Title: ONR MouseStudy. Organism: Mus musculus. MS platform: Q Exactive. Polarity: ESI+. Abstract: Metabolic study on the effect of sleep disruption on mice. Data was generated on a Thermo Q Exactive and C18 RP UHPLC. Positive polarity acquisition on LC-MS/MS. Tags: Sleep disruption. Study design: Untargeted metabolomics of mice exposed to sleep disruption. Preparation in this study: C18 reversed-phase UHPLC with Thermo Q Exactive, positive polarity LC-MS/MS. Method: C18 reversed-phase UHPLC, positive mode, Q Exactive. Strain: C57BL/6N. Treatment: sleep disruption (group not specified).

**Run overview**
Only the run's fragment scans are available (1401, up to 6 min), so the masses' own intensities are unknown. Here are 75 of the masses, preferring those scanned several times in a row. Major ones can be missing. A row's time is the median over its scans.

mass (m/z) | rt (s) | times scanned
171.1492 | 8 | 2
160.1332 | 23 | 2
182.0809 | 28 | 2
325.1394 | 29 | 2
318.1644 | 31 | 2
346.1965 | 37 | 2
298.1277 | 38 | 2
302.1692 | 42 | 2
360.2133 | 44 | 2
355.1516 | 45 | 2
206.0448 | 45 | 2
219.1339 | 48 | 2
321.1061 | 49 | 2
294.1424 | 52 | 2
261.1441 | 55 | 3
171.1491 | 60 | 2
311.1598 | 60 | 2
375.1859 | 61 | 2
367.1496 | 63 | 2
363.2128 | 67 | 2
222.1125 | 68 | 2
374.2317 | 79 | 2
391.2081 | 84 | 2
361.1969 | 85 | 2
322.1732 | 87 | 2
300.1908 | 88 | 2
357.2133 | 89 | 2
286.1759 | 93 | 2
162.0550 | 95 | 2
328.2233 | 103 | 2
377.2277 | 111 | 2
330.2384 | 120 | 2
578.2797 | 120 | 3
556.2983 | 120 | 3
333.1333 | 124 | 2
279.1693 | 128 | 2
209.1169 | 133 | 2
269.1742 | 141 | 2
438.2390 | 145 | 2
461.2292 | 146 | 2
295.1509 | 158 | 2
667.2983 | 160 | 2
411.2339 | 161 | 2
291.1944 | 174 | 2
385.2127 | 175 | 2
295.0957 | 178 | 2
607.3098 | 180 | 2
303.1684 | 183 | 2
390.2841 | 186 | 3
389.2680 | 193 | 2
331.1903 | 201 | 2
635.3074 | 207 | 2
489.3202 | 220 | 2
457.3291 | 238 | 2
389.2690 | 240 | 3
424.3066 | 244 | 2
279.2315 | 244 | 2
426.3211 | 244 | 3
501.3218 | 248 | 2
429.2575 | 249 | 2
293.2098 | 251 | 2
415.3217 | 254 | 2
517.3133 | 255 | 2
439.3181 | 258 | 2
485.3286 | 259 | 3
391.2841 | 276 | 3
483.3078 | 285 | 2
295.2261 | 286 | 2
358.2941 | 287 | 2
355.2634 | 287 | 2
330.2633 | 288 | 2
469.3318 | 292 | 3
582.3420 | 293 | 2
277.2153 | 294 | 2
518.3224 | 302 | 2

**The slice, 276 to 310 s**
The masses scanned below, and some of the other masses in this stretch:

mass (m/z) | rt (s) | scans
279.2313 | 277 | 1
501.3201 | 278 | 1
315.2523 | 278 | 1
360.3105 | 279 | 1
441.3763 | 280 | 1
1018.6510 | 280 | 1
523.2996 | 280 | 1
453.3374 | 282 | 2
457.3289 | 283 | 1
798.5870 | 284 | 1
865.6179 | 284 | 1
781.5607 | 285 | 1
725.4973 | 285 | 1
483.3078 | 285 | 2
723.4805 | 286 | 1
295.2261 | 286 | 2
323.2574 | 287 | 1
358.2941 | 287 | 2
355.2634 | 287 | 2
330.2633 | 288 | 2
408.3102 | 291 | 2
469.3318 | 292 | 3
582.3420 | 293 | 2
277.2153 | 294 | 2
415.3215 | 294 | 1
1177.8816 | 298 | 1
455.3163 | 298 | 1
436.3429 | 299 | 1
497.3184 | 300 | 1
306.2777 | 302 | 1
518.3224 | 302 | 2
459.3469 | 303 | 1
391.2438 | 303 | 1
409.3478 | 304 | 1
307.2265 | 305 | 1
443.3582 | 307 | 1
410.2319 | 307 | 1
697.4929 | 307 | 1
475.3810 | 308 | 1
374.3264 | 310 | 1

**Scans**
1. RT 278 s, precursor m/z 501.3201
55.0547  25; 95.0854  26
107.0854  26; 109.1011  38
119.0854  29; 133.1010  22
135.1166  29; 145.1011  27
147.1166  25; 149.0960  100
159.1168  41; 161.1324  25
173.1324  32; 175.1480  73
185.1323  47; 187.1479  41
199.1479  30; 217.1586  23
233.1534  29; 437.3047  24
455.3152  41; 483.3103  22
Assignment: Composition C30H45O6+; not identified further. Estimated probability 1.00. Class: Prenol lipids.
Peak formulas, by exact mass: 55.0547 C4H7+; 95.0854 C7H11+; 107.0854 C8H11+; 109.1011 C8H13+; 119.0854 C9H11+; 133.1010 C10H13+; 135.1166 C10H15+; 145.1011 C11H13+; 147.1166 C11H15+; 149.0960 C10H13O+; 159.1168 C12H15+; 161.1324 C12H17+; 173.1324 C13H17+; 175.1480 C13H19+; 185.1323 C14H17+; 187.1479 C14H19+; 199.1479 C15H19+; 217.1586 C15H21O+; 233.1534 C15H21O2+; 437.3047 C29H41O3+; 455.3152 C29H43O4+; 483.3103 C30H43O5+

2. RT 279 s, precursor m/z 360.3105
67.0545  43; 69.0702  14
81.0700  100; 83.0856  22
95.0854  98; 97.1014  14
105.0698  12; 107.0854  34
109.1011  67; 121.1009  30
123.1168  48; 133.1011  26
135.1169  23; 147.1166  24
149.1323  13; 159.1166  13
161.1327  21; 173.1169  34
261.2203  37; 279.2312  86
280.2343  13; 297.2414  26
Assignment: C20H42NO4+; most likely C20H38O4 as [M+NH4]+. No structure assigned. Estimated probability 0.87.
Peak formulas, by exact mass: 67.0545 C5H7+; 69.0702 C5H9+; 81.0700 C6H9+; 83.0856 C6H11+; 95.0854 C7H11+; 97.1014 C7H13+; 105.0698 C8H9+; 107.0854 C8H11+; 109.1011 C8H13+; 121.1009 C9H13+; 123.1168 C9H15+; 133.1011 C10H13+; 135.1169 C10H15+; 147.1166 C11H15+; 149.1323 C11H17+; 159.1166 C12H15+; 161.1327 C12H17+; 173.1169 C9H17O3+; 261.2203 C18H29O+; 279.2312 C18H31O2+; 297.2414 C18H33O3+

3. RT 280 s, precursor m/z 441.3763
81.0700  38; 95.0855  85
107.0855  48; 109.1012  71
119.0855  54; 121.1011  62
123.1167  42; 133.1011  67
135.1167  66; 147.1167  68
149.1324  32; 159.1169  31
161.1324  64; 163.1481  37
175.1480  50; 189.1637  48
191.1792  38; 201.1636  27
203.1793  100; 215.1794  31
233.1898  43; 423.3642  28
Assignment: Tentative formulas, best first: C27H53O2S+, score 0.43. Precursor loses H2O to 423.3642. Small ions: 163.1481 C12H19+, 161.1324 C12H17+, 159.1169 C12H15+, 149.1324 C11H17+, 147.1167 C11H15+, 135.1167 C10H15+, 133.1011 C10H13+, 123.1167 C9H15+, 121.1011 C9H13+, 119.0855 C9H11+, 109.1012 C8H13+, 107.0855 C8H11+, 95.0855 C7H11+, 81.0700 C6H9+.

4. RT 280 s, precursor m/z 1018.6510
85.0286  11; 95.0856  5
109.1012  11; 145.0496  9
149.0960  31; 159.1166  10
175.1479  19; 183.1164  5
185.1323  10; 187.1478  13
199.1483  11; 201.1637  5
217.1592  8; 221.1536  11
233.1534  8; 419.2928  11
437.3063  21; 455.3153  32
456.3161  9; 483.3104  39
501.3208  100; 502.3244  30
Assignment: Small ions: 159.1166 C12H15+, 109.1012 C8H13+, 85.0286 C4H5O2+.

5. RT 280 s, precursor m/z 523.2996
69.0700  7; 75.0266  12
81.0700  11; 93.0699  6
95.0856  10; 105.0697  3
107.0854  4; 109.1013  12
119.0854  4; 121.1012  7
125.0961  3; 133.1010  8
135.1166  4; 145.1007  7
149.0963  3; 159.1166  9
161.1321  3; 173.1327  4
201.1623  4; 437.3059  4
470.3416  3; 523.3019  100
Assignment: C30H44NaO6+; most likely C30H44O6 as [M+Na]+. No structure assigned. This ion alone may not settle the call. Estimated probability 0.89.
Peak formulas, by exact mass: 69.0700 C5H9+; 81.0700 C6H9+; 93.0699 C7H9+; 95.0856 C7H11+; 105.0697 C8H9+; 107.0854 C8H11+; 109.1013 C8H13+; 119.0854 C9H11+; 121.1012 C9H13+; 125.0961 C8H13O+; 133.1010 C10H13+; 135.1166 C10H15+; 145.1007 C11H13+; 149.0963 C10H13O+; 159.1166 C12H15+; 161.1321 C12H17+; 173.1327 C13H17+; 437.3059 C29H41O3+; 523.3019 precursor

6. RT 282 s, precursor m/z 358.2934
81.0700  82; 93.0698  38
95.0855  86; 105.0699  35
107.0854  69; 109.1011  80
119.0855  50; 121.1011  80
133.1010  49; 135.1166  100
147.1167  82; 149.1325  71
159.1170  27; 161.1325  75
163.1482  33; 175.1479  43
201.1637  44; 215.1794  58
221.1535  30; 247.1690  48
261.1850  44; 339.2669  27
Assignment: Composition C20H40NO4+; not identified further. Estimated probability 0.92. Class: Fatty Acyls. This scan alone may not settle the call.
Peak formulas, by exact mass: 81.0700 C6H9+; 93.0698 C7H9+; 95.0855 C7H11+; 105.0699 C8H9+; 107.0854 C8H11+; 109.1011 C8H13+; 119.0855 C9H11+; 121.1011 C9H13+; 133.1010 C10H13+; 135.1166 C10H15+; 147.1167 C11H15+; 149.1325 C11H17+; 159.1170 C12H15+; 161.1325 C12H17+; 163.1482 C12H19+; 175.1479 C13H19+

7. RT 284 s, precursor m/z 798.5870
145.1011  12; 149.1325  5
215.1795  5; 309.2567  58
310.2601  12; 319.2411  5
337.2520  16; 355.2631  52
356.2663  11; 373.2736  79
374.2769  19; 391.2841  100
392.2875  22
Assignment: [2M+NH4]+ of C24H38O4; probably 12-Ketolithocholic acid, CC(CCC(=O)O)C1CCC2C3CCC4CC(O)CCC4(C)C3CC(=O)C12C or a near isomer. Estimated probability 0.78. Class: Steroids and steroid derivatives. This ion alone may not settle the call.
Peak formulas, by exact mass: 145.1011 C11H13+; 149.1325 C11H17+; 215.1795 C16H23+; 309.2567 C23H33+; 319.2411 C24H31+; 337.2520 C24H33O+; 355.2631 C24H35O2+; 373.2736 C24H37O3+; 391.2841 C24H39O4+

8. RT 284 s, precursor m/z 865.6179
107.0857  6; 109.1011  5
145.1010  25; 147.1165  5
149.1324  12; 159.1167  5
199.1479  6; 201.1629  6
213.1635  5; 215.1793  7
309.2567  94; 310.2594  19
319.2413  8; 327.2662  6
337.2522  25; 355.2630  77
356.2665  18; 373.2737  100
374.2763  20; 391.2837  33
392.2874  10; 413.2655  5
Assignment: Small ions: 159.1167 C12H15+, 149.1324 C11H17+, 147.1165 C11H15+, 145.1010 C11H13+, 109.1011 C8H13+, 107.0857 C8H11+.

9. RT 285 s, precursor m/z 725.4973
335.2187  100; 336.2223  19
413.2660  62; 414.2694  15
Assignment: Best ion formula, uncertain: C44H69O8+. This ion alone may not settle the call.

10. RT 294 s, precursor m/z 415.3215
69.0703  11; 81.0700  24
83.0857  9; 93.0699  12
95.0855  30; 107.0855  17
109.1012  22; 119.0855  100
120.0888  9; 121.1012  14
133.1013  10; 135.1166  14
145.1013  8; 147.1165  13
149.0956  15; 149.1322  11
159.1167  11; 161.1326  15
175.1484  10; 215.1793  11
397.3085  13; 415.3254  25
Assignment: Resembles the [M+H-H2O]+ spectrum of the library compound (CCOC(=O)CCC(C)C1CCC2C3CCC4CC(O)CCC4(C)C3CC(O)C12C, m/z 403.3207); the precursor differs by +C. That gives C27H43O3+. The link is tentative.
Peak formulas, by exact mass: 69.0703 C5H9+; 81.0700 C6H9+; 83.0857 C6H11+; 93.0699 C7H9+; 95.0855 C7H11+; 107.0855 C8H11+; 109.1012 C8H13+; 119.0855 C9H11+; 121.1012 C9H13+; 133.1013 C10H13+; 135.1166 C10H15+; 145.1013 C11H13+; 147.1165 C11H15+; 149.0956 C10H13O+; 149.1322 C11H17+; 159.1167 C12H15+; 161.1326 C12H17+; 175.1484 C13H19+; 215.1793 C16H23+; 397.3085 C27H41O2+; 415.3254 precursor

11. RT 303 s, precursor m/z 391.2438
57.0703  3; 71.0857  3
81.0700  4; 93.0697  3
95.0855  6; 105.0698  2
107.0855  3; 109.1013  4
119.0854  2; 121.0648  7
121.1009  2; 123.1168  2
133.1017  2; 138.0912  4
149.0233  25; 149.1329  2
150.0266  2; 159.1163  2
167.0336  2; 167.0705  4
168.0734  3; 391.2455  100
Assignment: C21H36NaO5+; most likely C21H36O5 as [M+Na]+. No structure assigned. Estimated probability 0.91.
Peak formulas, by exact mass: 57.0703 C4H9+; 71.0857 C5H11+; 81.0700 C6H9+; 93.0697 C7H9+; 95.0855 C7H11+; 105.0698 C8H9+; 107.0855 C8H11+; 109.1013 C8H13+; 119.0854 C9H11+; 121.0648 C8H9O+; 121.1009 C9H13+; 123.1168 C9H15+; 133.1017 C10H13+; 149.0233 C8H5O3+; 149.1329 C11H17+; 159.1163 C12H15+; 167.0336 C8H7O4+; 167.0705 C9H11O3+; 391.2455 precursor

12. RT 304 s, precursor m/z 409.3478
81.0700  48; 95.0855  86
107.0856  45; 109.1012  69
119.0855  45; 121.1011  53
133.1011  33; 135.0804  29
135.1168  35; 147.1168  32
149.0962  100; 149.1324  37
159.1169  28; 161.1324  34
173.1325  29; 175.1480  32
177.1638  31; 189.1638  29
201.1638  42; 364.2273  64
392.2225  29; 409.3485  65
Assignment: Formula only (level 4): ion C29H45O+; adduct uncertain.
Peak formulas, by exact mass: 81.0700 C6H9+; 95.0855 C7H11+; 107.0856 C8H11+; 109.1012 C8H13+; 119.0855 C9H11+; 121.1011 C9H13+; 133.1011 C10H13+; 135.0804 C9H11O+; 135.1168 C10H15+; 147.1168 C11H15+; 149.0962 C10H13O+; 149.1324 C11H17+; 159.1169 C12H15+; 161.1324 C12H17+; 173.1325 C13H17+; 175.1480 C13H19+; 177.1638 C13H21+; 189.1638 C14H21+; 201.1638 C15H21+; 409.3485 precursor

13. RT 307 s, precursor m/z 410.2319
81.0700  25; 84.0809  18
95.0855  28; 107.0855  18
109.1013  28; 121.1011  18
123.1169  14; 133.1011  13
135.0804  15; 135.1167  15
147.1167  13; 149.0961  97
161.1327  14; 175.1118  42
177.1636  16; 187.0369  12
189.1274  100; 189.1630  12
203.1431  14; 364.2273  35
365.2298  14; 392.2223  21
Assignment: Composition C25H32NO4+; not identified further. Estimated probability 0.98.
Peak formulas, by exact mass: 81.0700 C6H9+; 84.0809 C5H10N+; 95.0855 C7H11+; 107.0855 C8H11+; 109.1013 C8H13+; 121.1011 C9H13+; 123.1169 C9H15+; 133.1011 C10H13+; 135.0804 C9H11O+; 135.1167 C10H15+; 147.1167 C11H15+; 149.0961 C10H13O+; 161.1327 C12H17+; 175.1118 C12H15O+; 177.1636 C13H21+; 189.1274 C13H17O+; 189.1630 C14H21+; 203.1431 C14H19O+; 364.2273 C24H30NO2+; 392.2223 C25H30NO3+

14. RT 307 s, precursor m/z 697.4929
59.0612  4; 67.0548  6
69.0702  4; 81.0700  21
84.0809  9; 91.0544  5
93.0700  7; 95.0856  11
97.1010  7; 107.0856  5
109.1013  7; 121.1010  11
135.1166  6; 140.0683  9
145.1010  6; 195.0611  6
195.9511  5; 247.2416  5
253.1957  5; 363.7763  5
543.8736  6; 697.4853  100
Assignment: Small ions: 145.1010 C11H13+, 135.1166 C10H15+, 121.1010 C9H13+, 109.1013 C8H13+, 107.0856 C8H11+, 97.1010 C7H13+, 95.0856 C7H11+, 93.0700 C7H9+, 91.0544 C7H7+, 84.0809 C5H10N+, 81.0700 C6H9+, 69.0702 C5H9+, 67.0548 C5H7+, 59.0612 C2H7N2+. Commonly read as 91.0544 (benzyl or tropylium), 84.0809 (lysine or pipecolate immonium), though other structures fit.

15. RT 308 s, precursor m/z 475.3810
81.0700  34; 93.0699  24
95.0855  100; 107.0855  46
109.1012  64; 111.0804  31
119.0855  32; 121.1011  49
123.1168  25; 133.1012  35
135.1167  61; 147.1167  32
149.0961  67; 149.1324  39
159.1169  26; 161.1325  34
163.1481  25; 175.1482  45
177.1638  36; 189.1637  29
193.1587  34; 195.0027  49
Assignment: Composition C30H51O4+; not identified further. Estimated probability 1.00. Class: Prenol lipids.
Peak formulas, by exact mass: 81.0700 C6H9+; 93.0699 C7H9+; 95.0855 C7H11+; 107.0855 C8H11+; 109.1012 C8H13+; 111.0804 C7H11O+; 119.0855 C9H11+; 121.1011 C9H13+; 123.1168 C9H15+; 133.1012 C10H13+; 135.1167 C10H15+; 147.1167 C11H15+; 149.0961 C10H13O+; 149.1324 C11H17+; 159.1169 C12H15+; 161.1325 C12H17+; 163.1481 C12H19+; 175.1482 C13H19+; 177.1638 C13H21+; 189.1637 C14H21+; 193.1587 C13H21O+

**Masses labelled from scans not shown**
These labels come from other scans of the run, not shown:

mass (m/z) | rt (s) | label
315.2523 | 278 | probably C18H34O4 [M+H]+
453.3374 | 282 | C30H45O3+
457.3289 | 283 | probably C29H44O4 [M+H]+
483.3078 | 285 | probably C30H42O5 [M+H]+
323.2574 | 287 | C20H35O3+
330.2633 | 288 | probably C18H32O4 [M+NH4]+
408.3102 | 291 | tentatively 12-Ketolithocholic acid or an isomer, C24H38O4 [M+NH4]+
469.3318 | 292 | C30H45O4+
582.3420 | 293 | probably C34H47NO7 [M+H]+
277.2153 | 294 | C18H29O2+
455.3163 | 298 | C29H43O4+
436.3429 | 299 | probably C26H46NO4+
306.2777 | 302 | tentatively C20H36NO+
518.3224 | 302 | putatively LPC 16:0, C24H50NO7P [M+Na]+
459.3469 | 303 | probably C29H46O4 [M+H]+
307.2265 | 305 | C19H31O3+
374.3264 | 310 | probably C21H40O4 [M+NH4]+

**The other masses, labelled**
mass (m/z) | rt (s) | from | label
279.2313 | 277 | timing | probably [M+H-2H2O]+ of the molecule that gives 315.2523 (C18H34O4)
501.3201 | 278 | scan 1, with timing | probably [M+H]+ of the molecule that gives 523.2996 (C30H44O6)
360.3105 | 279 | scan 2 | probably C20H38O4 [M+NH4]+
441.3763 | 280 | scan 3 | unknown
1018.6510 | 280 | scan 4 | unknown
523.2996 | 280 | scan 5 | probably C30H44O6 [M+Na]+
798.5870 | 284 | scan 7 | likely 12-Ketolithocholic acid or an isomer, C24H38O4 [2M+NH4]+
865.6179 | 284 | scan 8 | unknown
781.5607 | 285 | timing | probably [2M+H]+ of the molecule that gives 798.5870 (likely 12-Ketolithocholic acid or an isomer)
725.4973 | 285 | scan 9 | tentatively C44H69O8+
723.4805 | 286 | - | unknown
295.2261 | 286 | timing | probably [M+H-H2O]+ of the molecule that gives 330.2633 (C18H32O4)
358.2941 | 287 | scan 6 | probably C20H40NO4+
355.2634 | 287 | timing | probably [M+H-2H2O]+ of the molecule that gives 798.5870 (likely 12-Ketolithocholic acid or an isomer)
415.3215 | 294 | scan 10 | C27H43O3+
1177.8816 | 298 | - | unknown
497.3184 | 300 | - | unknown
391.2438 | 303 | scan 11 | probably C21H36O5 [M+Na]+
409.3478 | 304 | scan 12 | C29H45O+
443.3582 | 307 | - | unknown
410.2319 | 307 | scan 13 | C25H32NO4+
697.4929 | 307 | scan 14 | unknown
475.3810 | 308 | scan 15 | C30H51O4+

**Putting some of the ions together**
- At 278 s, 2 masses probably come from one molecule, C18H34O4: 315.2523 [M+H]+ and 279.2313 [M+H-2H2O]+.
- At 280 s, 2 masses probably come from one molecule, C30H44O6: 523.2996 [M+Na]+ and 501.3201 [M+H]+.
- At 284 s, 3 masses probably come from one molecule, likely 12-Ketolithocholic acid or an isomer (C24H38O4): 798.5870 [2M+NH4]+, 355.2634 [M+H-2H2O]+ and 781.5607 [2M+H]+.
- At 288 s, 2 masses probably come from one molecule, C18H32O4: 330.2633 [M+NH4]+ and 295.2261 [M+H-H2O]+.